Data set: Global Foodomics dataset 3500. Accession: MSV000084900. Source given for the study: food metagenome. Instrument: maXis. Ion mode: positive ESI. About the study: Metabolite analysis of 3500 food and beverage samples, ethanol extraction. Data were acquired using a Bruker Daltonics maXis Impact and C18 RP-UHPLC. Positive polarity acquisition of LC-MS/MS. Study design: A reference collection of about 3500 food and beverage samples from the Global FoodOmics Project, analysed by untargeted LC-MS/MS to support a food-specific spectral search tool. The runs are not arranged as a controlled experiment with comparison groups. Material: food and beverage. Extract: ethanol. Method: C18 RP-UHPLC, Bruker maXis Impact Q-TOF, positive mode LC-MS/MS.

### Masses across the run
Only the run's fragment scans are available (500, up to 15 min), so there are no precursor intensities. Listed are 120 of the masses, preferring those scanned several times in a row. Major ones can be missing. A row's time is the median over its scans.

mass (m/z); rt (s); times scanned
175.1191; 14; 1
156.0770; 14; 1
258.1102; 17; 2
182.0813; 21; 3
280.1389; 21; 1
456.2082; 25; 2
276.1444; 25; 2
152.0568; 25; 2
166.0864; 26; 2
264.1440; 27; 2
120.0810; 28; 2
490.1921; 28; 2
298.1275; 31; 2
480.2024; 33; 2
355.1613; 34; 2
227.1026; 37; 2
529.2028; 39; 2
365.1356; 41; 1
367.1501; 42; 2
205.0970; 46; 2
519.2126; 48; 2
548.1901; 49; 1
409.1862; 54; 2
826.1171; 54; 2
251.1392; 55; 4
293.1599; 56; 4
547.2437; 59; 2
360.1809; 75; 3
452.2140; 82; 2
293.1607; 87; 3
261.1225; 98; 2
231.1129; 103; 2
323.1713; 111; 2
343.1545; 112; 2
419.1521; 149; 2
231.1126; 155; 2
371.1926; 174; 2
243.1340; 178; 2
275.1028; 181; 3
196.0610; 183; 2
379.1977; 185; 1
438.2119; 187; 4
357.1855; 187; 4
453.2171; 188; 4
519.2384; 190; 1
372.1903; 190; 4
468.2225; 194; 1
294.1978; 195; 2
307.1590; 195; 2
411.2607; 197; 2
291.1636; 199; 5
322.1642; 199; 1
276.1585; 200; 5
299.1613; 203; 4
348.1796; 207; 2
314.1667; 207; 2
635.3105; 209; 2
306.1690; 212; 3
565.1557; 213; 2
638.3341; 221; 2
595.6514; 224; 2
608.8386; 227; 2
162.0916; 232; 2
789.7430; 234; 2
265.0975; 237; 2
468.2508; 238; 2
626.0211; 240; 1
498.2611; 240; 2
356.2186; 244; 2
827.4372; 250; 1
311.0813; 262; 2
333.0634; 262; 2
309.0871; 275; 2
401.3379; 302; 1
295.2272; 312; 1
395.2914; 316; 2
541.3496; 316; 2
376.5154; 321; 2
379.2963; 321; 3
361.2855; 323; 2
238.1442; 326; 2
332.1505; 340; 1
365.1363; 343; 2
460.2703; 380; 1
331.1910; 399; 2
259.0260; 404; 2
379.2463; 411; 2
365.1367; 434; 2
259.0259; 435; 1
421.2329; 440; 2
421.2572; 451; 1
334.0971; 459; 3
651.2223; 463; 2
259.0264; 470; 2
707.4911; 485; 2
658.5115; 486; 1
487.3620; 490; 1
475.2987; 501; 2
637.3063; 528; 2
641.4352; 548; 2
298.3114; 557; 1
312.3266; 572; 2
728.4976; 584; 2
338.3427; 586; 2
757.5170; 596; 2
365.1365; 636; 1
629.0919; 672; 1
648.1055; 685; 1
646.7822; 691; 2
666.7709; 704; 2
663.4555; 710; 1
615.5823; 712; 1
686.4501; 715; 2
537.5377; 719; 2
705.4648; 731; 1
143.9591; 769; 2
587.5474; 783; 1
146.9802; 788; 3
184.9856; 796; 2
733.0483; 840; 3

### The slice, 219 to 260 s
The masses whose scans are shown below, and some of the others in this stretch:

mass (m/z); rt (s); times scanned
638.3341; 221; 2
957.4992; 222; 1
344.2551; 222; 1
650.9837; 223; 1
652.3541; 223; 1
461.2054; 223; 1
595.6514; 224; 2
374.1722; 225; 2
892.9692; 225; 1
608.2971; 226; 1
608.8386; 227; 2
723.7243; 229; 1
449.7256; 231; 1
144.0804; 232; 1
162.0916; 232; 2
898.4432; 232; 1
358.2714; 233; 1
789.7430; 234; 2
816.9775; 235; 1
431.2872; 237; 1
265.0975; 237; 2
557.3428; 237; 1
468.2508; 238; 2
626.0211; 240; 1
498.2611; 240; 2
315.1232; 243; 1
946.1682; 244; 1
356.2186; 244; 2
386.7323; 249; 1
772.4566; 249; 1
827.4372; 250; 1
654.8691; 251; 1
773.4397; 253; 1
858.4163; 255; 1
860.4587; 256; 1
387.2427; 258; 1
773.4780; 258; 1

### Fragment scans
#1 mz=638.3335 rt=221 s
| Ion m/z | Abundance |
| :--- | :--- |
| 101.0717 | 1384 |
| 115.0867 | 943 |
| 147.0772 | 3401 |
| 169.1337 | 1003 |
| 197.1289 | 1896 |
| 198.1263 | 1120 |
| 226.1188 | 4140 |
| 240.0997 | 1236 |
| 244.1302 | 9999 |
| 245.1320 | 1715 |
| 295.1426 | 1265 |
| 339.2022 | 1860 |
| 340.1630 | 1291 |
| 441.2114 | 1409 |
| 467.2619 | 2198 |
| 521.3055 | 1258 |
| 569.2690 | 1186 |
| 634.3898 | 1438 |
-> Low-mass fragments fit 115.0867 C5H11N2O+, 101.0717 C4H9N2O+. Formula: undetermined. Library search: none.

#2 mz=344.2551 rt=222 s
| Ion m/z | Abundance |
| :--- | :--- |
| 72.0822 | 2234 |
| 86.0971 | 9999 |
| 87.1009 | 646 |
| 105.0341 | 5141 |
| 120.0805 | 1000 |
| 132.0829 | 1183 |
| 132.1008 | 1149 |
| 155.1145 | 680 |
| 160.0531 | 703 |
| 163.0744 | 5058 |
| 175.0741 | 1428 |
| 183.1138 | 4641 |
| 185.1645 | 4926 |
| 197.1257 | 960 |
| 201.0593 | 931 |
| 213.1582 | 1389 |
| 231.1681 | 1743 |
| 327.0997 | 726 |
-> C17H34N3O4+; most likely C17H33N3O4 as [M+H]+. No structure assigned. This scan alone may not settle the call. Estimated probability 0.87.
Peaks: m/z 86.0971 C5H12N+; m/z 105.0341 C7H5O+; m/z 120.0805 C8H10N+; m/z 163.0744 C8H9N3O+•; m/z 183.1138 C9H15N2O2+; m/z 185.1645 C10H21N2O+

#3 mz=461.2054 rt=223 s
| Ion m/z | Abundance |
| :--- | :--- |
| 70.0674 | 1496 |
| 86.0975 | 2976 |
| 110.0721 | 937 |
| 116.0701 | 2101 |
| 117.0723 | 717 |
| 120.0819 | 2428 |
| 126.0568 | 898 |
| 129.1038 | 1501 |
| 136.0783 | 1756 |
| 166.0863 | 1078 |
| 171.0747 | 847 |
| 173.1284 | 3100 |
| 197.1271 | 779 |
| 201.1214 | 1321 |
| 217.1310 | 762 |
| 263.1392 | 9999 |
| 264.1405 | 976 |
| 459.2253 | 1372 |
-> Low-mass fragments fit 116.0701 C5H10NO2+. Formula: undetermined. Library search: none.

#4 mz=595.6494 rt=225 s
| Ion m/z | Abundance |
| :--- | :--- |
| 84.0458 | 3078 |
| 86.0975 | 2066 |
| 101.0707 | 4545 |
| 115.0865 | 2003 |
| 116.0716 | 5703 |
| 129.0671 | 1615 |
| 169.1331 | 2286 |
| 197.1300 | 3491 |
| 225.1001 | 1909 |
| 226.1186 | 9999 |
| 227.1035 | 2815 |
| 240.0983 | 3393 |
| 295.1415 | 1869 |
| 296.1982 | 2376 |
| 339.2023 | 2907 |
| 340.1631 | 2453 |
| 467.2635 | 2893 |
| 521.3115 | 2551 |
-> Low-mass fragments fit 115.0865 C5H11N2O+, 101.0707 C4H9N2O+. Formula: undetermined. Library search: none.

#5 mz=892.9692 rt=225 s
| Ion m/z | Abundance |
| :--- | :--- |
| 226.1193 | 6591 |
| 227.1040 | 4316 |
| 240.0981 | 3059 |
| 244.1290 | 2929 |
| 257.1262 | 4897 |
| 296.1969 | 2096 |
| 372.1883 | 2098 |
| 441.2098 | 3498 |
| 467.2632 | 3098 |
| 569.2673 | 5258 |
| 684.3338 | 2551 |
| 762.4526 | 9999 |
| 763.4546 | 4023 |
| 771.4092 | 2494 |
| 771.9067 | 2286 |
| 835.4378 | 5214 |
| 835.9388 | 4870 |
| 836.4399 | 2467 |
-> Formula: undetermined. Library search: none.

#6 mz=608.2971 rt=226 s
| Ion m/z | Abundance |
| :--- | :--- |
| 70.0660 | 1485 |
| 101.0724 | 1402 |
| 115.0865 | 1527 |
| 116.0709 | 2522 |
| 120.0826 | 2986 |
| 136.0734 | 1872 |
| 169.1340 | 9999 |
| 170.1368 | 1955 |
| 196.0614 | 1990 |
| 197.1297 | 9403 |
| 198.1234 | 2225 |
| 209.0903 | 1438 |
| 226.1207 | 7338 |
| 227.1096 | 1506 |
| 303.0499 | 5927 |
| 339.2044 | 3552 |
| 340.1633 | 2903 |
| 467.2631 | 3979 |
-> Low-mass fragments fit 169.1340 C9H17N2O+, 116.0709 C5H10NO2+, 115.0865 C5H11N2O+, 70.0660 C4H8N+. Formula: undetermined. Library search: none.

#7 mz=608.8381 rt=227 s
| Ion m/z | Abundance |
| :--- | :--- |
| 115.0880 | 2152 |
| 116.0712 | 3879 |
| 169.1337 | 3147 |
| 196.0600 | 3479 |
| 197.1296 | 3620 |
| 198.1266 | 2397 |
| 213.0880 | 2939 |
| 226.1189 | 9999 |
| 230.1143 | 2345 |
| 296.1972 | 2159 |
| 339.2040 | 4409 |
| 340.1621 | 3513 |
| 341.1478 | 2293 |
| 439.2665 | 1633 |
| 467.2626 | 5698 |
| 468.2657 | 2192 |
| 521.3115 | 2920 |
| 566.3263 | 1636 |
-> Low-mass fragments fit 169.1337 C9H17N2O+, 116.0712 C5H10NO2+. Formula: undetermined. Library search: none.

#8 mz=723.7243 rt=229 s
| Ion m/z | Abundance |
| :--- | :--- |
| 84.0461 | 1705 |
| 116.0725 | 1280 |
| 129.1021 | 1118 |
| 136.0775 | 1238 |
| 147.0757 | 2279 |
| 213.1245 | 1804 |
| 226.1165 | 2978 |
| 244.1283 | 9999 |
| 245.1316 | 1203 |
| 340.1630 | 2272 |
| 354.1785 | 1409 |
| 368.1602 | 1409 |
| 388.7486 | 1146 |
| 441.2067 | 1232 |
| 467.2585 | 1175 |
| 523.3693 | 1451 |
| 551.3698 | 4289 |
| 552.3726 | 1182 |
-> Low-mass fragments fit 147.0757 C5H11N2O3+. Formula: undetermined. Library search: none.

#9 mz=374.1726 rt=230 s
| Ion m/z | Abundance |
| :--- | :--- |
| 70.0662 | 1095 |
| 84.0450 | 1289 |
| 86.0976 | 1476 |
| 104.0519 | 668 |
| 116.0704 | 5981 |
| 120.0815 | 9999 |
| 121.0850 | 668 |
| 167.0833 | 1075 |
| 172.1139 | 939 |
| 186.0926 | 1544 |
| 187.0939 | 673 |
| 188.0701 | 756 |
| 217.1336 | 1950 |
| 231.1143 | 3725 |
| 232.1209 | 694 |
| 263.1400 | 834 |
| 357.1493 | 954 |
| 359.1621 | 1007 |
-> [M+H]+ of C19H23N3O5; a weak lead is O=C1CCC(C(=O)NC(Cc2ccccc2)C(=O)N2CCCC2C(=O)O)N1 or something close to it. Estimated probability 0.50.
Peaks: m/z 70.0662 C4H8N+; m/z 84.0450 C4H6NO+; m/z 116.0704 C5H10NO2+; m/z 120.0815 C8H10N+; m/z 188.0701 C11H10NO2+; m/z 217.1336 C13H17N2O+; m/z 263.1400 C14H19N2O3+
Chance of each structure for C19H23N3O5 [M+H]+: O=C1CCC(C(=O)NC(Cc2ccccc2)C(=O)N2CCCC2C(=O)O)N1, p=0.40; other, p=0.60

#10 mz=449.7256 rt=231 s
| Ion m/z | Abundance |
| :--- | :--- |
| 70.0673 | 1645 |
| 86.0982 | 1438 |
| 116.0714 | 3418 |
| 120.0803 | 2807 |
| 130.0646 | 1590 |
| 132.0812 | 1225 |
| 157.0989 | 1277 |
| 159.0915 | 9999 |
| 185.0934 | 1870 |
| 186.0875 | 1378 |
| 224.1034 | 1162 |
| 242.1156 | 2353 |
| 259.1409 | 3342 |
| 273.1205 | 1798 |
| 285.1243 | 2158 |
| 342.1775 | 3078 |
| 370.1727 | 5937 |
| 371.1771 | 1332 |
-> Low-mass fragments fit 159.0915 C10H11N2+, 132.0812 C9H10N+, 130.0646 C9H8N+, 120.0803 C8H10N+, 116.0714 C5H10NO2+. Formula: undetermined. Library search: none.

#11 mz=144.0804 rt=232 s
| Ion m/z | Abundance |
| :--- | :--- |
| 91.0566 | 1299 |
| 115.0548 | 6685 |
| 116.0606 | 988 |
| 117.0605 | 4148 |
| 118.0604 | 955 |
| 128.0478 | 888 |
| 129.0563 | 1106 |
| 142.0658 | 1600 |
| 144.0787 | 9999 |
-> Low-mass fragments fit 142.0658 C10H8N+, 115.0548 C9H7+. Formula: undetermined. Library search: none.

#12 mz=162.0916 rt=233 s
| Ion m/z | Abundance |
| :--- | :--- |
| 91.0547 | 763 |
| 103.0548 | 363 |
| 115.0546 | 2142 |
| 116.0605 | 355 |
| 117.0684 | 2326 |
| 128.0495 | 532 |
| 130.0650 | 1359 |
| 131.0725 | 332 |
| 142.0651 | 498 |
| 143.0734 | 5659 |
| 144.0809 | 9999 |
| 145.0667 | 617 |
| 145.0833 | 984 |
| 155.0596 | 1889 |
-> [M+H]+ of C10H11NO, probably Indole-3-ethanol, OCCc1c[nH]c2ccccc12. Estimated probability 0.77.
Peaks: m/z 91.0547 C7H7+ (C3H5NO lost); m/z 115.0546 C9H7+ (CH5NO lost); m/z 128.0495 C9H6N+; m/z 130.0650 C9H8N+ indolylmethyl (quinolinium); m/z 143.0734 C10H9N+•; m/z 144.0809 C10H10N+ (H2O lost)
Chance of each structure for C10H11NO [M+H]+: Indole-3-ethanol, OCCc1c[nH]c2ccccc12, p=0.77; other, p=0.23

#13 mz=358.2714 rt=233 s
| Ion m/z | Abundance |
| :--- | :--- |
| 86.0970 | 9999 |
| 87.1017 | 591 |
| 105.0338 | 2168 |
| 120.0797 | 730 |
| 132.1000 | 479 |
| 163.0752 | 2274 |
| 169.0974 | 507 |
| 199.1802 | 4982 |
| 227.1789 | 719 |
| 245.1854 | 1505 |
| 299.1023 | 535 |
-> C18H36N3O4+; most likely C18H35N3O4 as [M+H]+. No structure assigned. Estimated probability 0.95.
Peaks: m/z 86.0970 C5H12N+; m/z 105.0338 C7H5O+; m/z 163.0752 C10H11O2+; m/z 169.0974 C8H13N2O2+; m/z 199.1802 C11H23N2O+; m/z 227.1789 C17H23+; m/z 245.1854 C12H25N2O3+
Chance of each structure for C18H35N3O4 [M+H]+: Leu-leu-leu, CC(C)CC(N)C(=O)NC(CC(C)C)C(=O)NC(CC(C)C)C(=O)O, p=0.15; Ile-Ile-Ile, CCC(C)C(N)C(=O)NC(C(=O)NC(C(=O)O)C(C)CC)C(C)CC, p=0.04; other, p=0.81

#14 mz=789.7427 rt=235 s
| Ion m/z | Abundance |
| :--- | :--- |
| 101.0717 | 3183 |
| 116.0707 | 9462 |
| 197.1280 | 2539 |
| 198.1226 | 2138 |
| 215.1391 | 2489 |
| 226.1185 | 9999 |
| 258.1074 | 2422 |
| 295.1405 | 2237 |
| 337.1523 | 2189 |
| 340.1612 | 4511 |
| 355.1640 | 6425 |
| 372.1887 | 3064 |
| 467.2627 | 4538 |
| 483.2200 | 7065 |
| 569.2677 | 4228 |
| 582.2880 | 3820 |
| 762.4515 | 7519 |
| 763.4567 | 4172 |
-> Low-mass fragments fit 116.0707 C5H10NO2+, 101.0717 C4H9N2O+. Formula: undetermined. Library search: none.

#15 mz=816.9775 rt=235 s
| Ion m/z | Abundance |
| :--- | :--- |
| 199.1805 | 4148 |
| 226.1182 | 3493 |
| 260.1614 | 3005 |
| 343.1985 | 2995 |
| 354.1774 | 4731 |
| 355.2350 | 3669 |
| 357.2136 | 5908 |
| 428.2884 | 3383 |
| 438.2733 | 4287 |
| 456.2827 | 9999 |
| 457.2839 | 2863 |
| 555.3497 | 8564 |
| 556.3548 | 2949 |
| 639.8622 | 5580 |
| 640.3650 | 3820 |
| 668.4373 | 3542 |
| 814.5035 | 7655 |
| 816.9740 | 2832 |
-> Formula: undetermined. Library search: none.

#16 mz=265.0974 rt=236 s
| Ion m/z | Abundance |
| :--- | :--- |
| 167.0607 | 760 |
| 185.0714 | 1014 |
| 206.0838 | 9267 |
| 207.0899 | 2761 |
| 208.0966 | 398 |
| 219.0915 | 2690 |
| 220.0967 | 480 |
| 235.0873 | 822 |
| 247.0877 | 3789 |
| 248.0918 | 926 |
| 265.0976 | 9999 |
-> [M+H]+ of C16H12N2O2, probably Perlolyrine, OCc1ccc(-c2nccc3c2[nH]c2ccccc23)o1. Estimated probability 0.74.
Peaks: m/z 167.0607 C11H7N2+ (C5H6O2 lost); m/z 185.0714 C11H9N2O+ (C5H4O lost); m/z 206.0838 C14H10N2+•; m/z 219.0915 C15H11N2+ (CH2O2 lost); m/z 235.0873 C15H11N2O+ (CH2O lost); m/z 247.0877 C16H11N2O+ (H2O lost); m/z 265.0976 precursor
Chance of each structure for C16H12N2O2 [M+H]+: Perlolyrine, OCc1ccc(-c2nccc3c2[nH]c2ccccc23)o1, p=0.74; other, p=0.26

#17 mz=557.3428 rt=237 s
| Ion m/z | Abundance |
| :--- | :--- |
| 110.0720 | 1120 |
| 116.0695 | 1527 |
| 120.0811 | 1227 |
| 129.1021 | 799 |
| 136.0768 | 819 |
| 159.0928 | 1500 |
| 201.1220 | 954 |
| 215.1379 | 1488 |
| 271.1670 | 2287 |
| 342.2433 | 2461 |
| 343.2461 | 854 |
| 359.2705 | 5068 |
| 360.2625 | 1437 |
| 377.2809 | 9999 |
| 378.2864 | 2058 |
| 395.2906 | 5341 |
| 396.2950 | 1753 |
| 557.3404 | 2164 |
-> Precursor loses C6H10O5 to 395.2906, C6H12O6 to 377.2809. Low-mass fragments fit 120.0811 C8H10N+. Formula: undetermined. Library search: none.

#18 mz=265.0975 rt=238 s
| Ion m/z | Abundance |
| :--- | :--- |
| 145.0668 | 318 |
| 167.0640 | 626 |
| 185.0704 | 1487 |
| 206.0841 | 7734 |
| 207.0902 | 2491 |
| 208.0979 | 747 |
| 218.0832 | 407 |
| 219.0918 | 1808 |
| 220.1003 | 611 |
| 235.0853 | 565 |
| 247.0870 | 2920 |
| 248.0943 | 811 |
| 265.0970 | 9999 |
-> [M+H]+ of C16H12N2O2, probably Perlolyrine, OCc1ccc(-c2nccc3c2[nH]c2ccccc23)o1. Estimated probability 0.74.
Peaks: m/z 185.0704 C11H9N2O+ (C5H4O lost); m/z 206.0841 C14H10N2+•; m/z 219.0918 C15H11N2+ (CH2O2 lost); m/z 247.0870 C16H11N2O+ (H2O lost); m/z 248.0943 C16H12N2O+•; m/z 265.0970 precursor
Chance of each structure for C16H12N2O2 [M+H]+: Perlolyrine, OCc1ccc(-c2nccc3c2[nH]c2ccccc23)o1, p=0.74; other, p=0.26

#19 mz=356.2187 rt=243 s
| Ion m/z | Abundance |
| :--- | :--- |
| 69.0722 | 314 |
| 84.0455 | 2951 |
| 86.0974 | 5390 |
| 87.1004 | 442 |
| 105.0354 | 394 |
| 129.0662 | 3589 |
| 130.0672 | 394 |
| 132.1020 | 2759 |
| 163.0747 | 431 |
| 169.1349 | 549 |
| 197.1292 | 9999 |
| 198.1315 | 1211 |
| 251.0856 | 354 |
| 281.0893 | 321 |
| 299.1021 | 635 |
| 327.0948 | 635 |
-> C17H30N3O5+; most likely C17H29N3O5 as [M+H]+. No structure assigned. This scan alone may not settle the call. Estimated probability 0.73.
Peaks: m/z 86.0974 C5H12N+; m/z 129.0662 C5H9N2O2+; m/z 132.1020 C6H14NO2+; m/z 163.0747 C10H11O2+; m/z 197.1292 C10H17N2O2+

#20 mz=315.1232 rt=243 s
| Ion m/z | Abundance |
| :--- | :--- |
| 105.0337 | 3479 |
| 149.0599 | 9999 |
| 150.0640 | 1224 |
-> [M+H]+ of C18H18O5; probably Diethylene glycol dibenzoate, O=C(OCCOCCOC(=O)c1ccccc1)c1ccccc1 or a near isomer. Estimated probability 0.89.
Peaks: m/z 105.0337 C7H5O+; m/z 149.0599 C9H9O2+
Chance of each structure for C18H18O5 [M+H]+: Diethylene glycol dibenzoate, O=C(OCCOCCOC(=O)c1ccccc1)c1ccccc1, p=0.42; other, p=0.58

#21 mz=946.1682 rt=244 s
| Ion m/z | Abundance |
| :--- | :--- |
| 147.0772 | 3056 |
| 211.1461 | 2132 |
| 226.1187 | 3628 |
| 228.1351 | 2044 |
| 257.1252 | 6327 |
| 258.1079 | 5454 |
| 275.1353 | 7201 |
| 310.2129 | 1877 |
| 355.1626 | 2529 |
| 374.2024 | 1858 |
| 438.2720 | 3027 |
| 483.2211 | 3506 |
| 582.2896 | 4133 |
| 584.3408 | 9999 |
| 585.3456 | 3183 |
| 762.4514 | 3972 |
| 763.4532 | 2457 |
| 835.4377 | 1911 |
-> Formula: undetermined. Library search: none.

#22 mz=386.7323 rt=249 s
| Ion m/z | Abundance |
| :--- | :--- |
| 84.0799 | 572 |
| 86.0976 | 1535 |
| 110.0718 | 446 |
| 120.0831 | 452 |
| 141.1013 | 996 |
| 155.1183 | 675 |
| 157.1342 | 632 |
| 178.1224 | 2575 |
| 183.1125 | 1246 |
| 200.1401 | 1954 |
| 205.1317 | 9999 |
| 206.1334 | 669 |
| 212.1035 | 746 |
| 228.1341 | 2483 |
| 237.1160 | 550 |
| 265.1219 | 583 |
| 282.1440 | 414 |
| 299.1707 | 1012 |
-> Low-mass fragments fit 157.1342 C8H17N2O+, 155.1183 C8H15N2O+. Formula: undetermined. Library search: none.

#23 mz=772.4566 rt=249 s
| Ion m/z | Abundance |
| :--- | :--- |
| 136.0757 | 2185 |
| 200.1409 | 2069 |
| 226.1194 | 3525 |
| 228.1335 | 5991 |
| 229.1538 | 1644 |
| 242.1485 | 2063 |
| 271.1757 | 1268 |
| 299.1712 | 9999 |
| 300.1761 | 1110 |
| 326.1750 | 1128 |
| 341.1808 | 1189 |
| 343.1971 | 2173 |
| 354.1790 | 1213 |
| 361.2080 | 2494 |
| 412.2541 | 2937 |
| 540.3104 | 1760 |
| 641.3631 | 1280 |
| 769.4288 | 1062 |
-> Best ion formula, uncertain: C34H62N9O11+. This ion alone may not settle the call. Estimated probability 0.75.
Peaks: m/z 136.0757 C8H10NO+; m/z 226.1194 C10H16N3O3+; m/z 326.1750 C20H24NO3+

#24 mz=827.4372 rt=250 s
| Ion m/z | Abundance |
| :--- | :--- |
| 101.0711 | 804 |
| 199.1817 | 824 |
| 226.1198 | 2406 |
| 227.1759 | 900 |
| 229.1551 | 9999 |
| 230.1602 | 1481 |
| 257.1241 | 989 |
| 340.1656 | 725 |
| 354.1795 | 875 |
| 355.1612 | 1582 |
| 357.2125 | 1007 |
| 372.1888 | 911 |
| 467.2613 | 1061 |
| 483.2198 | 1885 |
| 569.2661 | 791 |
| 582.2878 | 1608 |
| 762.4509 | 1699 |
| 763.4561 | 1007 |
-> Low-mass fragments fit 101.0711 C4H9N2O+. Formula: undetermined. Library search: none.

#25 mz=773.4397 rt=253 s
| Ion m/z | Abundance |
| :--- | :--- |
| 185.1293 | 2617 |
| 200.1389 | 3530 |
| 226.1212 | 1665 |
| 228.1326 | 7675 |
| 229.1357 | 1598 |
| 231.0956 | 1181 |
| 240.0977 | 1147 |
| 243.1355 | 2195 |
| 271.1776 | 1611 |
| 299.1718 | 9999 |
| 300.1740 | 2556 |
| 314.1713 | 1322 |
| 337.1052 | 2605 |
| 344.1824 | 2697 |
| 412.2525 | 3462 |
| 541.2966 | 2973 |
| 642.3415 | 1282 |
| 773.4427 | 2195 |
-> Best ion formula, uncertain: C34H61N8O12+. This ion alone may not settle the call. Estimated probability 0.55.
Peaks: m/z 185.1293 C9H17N2O2+; m/z 200.1389 C9H18N3O2+; m/z 228.1326 C8H16N6O2+•; m/z 240.0977 C10H14N3O4+; m/z 243.1355 C12H15N6+; m/z 271.1776 C12H23N4O3+; m/z 773.4427 precursor

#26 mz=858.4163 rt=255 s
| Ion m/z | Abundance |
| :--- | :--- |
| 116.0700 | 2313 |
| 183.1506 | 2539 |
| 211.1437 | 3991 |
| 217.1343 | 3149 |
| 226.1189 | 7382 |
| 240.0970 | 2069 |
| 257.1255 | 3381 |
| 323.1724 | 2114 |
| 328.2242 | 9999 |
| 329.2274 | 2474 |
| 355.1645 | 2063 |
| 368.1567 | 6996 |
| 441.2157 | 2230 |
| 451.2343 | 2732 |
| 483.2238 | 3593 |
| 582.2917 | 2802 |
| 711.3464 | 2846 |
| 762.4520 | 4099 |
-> Low-mass fragments fit 116.0700 C5H10NO2+. Formula: undetermined. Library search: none.

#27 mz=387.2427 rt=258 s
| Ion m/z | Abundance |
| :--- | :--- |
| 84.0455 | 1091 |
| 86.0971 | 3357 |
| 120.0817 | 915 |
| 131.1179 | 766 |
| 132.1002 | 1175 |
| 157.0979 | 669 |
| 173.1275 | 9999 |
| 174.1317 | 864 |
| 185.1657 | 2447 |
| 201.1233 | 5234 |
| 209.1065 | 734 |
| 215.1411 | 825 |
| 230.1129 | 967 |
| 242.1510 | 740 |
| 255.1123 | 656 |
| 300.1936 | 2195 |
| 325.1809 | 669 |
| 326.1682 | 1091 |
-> Low-mass fragments fit 120.0817 C8H10N+, 86.0971 C5H12N+. Formula: undetermined. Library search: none.

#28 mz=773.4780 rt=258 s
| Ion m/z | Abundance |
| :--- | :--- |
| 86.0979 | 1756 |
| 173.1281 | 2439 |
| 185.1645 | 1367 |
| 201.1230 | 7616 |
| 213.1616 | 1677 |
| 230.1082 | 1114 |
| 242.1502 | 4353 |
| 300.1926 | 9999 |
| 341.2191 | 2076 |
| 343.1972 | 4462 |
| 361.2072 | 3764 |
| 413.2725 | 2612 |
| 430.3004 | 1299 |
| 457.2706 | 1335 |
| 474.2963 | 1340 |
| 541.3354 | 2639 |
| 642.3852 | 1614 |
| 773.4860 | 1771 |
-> Formula: undetermined. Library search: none.

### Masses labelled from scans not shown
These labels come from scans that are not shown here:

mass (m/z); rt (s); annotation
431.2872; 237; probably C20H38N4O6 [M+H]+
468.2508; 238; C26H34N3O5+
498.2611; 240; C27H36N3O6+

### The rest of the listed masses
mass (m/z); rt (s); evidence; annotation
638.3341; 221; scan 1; not assigned
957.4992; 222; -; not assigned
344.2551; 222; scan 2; probably C17H33N3O4 [M+H]+
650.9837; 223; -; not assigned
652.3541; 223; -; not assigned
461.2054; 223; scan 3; not assigned
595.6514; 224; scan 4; not assigned
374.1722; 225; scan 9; tentatively O=C1CCC(C(=O)NC(Cc2ccccc2)C(=O)N2CCCC2C(=O)O)N1 or an isomer, C19H23N3O5 [M+H]+
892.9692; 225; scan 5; not assigned
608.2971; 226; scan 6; not assigned
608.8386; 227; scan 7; not assigned
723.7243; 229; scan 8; not assigned
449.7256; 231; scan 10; not assigned
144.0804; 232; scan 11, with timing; probably [M+H-H2O]+ of the molecule that gives 162.0916 (likely Indole-3-ethanol)
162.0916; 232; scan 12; likely Indole-3-ethanol, C10H11NO [M+H]+
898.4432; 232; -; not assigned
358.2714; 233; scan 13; probably C18H35N3O4 [M+H]+
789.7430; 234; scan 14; not assigned
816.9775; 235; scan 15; not assigned
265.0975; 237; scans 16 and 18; likely Perlolyrine, C16H12N2O2 [M+H]+
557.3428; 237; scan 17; not assigned
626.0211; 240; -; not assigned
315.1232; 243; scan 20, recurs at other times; likely Diethylene glycol dibenzoate or an isomer, C18H18O5 [M+H]+, usually a lab contaminant (perhaps background, or a peak's tail)
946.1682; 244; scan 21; not assigned
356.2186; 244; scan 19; probably C17H29N3O5 [M+H]+
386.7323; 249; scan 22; not assigned
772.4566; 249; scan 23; tentatively C34H62N9O11+
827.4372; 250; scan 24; not assigned
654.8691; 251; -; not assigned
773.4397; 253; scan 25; tentatively C34H61N8O12+
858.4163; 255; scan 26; not assigned
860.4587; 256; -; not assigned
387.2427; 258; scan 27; not assigned
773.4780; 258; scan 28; not assigned

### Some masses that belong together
- At 232 s, 2 masses probably come from one molecule, likely Indole-3-ethanol (C10H11NO): 162.0916 [M+H]+ and 144.0804 [M+H-H2O]+.